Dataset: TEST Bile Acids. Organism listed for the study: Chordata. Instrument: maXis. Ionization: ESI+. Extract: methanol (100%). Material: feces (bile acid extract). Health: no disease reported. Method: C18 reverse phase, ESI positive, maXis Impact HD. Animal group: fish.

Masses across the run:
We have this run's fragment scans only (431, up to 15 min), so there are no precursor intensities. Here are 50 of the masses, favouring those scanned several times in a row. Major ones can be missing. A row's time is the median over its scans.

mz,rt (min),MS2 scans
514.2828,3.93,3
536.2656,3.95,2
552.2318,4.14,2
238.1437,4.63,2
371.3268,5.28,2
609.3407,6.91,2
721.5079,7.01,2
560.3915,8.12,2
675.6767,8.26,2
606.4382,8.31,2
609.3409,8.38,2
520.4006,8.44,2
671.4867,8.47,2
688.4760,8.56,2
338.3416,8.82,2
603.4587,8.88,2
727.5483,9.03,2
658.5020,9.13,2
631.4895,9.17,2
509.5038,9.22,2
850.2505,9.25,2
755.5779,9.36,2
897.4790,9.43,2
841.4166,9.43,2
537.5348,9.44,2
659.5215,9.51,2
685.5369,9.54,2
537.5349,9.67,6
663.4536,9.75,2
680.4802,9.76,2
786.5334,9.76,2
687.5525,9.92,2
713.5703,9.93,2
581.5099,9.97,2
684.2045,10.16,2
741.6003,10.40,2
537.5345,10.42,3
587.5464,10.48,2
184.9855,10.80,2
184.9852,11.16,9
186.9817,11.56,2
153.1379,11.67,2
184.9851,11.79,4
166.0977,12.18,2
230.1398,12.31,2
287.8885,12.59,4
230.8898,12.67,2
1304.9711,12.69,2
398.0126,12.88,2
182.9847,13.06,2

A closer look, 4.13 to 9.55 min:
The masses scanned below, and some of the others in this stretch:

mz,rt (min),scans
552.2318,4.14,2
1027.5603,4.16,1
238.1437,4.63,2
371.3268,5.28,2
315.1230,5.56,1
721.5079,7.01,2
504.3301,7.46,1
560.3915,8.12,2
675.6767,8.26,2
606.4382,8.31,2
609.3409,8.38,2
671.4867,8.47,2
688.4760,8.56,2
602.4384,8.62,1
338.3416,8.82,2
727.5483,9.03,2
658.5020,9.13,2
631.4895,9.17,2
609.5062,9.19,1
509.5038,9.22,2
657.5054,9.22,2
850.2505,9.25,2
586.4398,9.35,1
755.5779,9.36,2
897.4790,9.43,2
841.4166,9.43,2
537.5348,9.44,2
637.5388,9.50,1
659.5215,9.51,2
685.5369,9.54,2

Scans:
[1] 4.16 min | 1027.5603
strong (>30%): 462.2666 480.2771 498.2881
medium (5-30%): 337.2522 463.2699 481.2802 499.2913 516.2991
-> Best ion formula, uncertain: C52H87N2O14S2+. Confidence 0.62. Likely class: Steroids and steroid derivatives.
Peaks:
- 480.2771 C26H42NO5S+
- 462.2666 C26H40NO4S+

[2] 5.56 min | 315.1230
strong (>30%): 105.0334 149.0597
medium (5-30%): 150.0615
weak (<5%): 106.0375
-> Likely Diethylene glycol dibenzoate, O=C(OCCOCCOC(=O)c1ccccc1)c1ccccc1 (C18H18O5, [M+H]+). Confidence 0.84.
Peaks:
- 149.0597 C9H9O2+ (C9H10O3 lost)
- 105.0334 C7H5O+ benzoyl
Ranked candidates for C18H18O5 [M+H]+:
- Diethylene glycol dibenzoate, O=C(OCCOCCOC(=O)c1ccccc1)c1ccccc1: 84%
- other: 16%

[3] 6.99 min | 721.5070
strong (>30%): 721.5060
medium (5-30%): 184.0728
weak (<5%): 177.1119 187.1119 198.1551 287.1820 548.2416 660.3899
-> Tentative formulas, best first: C36H74NaO12+, score 0.08.

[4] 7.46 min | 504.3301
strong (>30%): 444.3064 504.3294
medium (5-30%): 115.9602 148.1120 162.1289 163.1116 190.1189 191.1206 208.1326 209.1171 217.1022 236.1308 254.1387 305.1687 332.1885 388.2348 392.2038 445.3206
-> Best ion formula, uncertain: C27H47NNaO6+. Confidence 0.61.
Peaks:
- 504.3294 C27H47NNaO6+ precursor
- 444.3064 C25H43NNaO4+ (C2H4O2 lost)
- 392.2038 C19H31NNaO6+ (C8H16 lost)
- 254.1387 C13H20NO4+
- 209.1171 C12H17O3+
- 208.1326 C12H18NO2+
- 190.1189 C10H17NNaO+
- 163.1116 C11H15O+
- 148.1120 C10H14N+

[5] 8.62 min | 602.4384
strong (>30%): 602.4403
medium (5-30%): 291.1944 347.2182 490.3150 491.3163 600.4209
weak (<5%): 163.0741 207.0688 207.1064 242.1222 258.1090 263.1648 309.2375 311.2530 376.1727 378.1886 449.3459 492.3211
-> Best ion formula, uncertain: C34H61NNaO6+.

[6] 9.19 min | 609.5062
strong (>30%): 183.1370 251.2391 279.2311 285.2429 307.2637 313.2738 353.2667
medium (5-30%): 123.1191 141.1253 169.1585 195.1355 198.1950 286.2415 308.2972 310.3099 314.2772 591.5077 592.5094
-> Fragments with one fitting formula: 169.1585 C11H21O+.

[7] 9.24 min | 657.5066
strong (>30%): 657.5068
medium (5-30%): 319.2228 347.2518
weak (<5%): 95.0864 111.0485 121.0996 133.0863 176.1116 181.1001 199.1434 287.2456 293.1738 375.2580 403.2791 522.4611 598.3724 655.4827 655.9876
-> Best ion formula, uncertain: C39H70NaO6+.

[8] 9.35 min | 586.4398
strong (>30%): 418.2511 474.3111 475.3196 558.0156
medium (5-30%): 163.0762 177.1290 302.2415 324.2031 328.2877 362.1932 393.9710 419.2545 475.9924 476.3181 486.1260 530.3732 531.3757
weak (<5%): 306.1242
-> C36H61NO3P+; most likely C36H60NO3P as [M+H]+. No structure assigned. Confidence 0.73. Likely class: Benzene and substituted derivatives. A better scan would help confirm this.
Peaks:
- 530.3732 C32H53NO3P+ (C4H8 lost)
- 475.3196 C28H46NO3P+•
- 474.3111 C28H45NO3P+ (C8H16 lost)
- 418.2511 C24H37NO3P+ (C12H24 lost)
- 306.1242 C16H21NO3P+

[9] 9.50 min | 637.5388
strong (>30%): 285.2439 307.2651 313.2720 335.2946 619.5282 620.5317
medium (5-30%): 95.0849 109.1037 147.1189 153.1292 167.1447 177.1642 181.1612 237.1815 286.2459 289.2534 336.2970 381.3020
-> Best ion formula, uncertain: C39H73O6+.

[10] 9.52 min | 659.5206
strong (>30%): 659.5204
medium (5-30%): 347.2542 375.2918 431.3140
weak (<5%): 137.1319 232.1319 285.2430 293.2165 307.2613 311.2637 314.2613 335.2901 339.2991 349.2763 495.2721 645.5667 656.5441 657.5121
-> Best ion formula, uncertain: C39H72NaO6+. This ion alone may not settle the call.

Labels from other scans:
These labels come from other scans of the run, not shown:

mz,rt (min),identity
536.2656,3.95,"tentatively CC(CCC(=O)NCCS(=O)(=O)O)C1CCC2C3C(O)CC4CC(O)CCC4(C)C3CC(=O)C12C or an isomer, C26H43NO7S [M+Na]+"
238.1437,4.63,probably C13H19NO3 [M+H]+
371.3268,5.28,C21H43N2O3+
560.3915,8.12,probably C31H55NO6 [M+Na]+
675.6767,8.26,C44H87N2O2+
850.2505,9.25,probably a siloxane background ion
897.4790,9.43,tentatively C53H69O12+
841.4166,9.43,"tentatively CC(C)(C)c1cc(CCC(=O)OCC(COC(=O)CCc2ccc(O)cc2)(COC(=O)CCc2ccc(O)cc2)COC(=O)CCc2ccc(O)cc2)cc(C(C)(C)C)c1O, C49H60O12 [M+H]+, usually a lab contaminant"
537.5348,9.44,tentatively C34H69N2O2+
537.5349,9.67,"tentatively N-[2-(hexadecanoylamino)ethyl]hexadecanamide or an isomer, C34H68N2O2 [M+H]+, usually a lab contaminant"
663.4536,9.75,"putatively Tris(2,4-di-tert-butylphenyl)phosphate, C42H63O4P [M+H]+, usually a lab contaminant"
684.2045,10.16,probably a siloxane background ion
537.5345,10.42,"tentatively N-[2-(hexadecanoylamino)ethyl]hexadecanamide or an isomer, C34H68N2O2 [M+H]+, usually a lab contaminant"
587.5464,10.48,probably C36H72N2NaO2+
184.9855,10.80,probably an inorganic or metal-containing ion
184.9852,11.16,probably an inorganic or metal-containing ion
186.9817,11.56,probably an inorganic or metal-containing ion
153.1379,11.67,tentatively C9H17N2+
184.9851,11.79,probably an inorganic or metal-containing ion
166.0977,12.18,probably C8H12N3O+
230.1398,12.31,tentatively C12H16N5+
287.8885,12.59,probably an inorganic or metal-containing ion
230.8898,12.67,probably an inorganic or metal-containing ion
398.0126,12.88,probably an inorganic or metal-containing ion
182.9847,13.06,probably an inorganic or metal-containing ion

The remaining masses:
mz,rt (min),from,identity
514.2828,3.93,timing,probably [M+H]+ of the molecule that gives 536.2656 (C26H43NO7S)
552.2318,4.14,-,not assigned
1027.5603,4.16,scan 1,tentatively C52H87N2O14S2+
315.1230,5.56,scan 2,"likely Diethylene glycol dibenzoate, C18H18O5 [M+H]+, usually a lab contaminant"
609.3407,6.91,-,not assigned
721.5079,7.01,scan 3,not assigned
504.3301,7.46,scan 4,tentatively C27H47NNaO6+
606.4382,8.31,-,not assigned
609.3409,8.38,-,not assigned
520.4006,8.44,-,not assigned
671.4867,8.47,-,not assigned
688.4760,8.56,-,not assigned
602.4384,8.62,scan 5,tentatively C34H61NNaO6+
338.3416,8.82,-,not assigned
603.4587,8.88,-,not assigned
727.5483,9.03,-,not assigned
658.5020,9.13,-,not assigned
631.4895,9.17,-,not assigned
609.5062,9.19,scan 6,not assigned
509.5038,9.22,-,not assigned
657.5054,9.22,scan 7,tentatively C39H70NaO6+
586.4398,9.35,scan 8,probably C36H60NO3P [M+H]+
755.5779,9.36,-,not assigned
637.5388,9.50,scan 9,tentatively C39H73O6+
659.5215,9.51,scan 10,tentatively C39H72NaO6+
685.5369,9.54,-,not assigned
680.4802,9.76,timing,"probably [M+NH4]+ of the molecule that gives 663.4536 (putatively Tris(2,4-di-tert-butylphenyl)phosphate), usually a lab contaminant"
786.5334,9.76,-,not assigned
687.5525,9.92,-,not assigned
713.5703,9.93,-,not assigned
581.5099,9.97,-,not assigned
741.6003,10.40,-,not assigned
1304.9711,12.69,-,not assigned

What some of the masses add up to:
- At 3.95 min, 2 masses probably come from one molecule, tentatively CC(CCC(=O)NCCS(=O)(=O)O)C1CCC2C3C(O)CC4CC(O)CCC4(C)C3CC(=O)C12C or an isomer (C26H43NO7S): 536.2656 [M+Na]+ and 514.2828 [M+H]+.
- At 9.75 min, 2 masses probably come from one molecule, putatively Tris(2,4-di-tert-butylphenyl)phosphate (C42H63O4P), usually a lab contaminant: 663.4536 [M+H]+ and 680.4802 [M+NH4]+.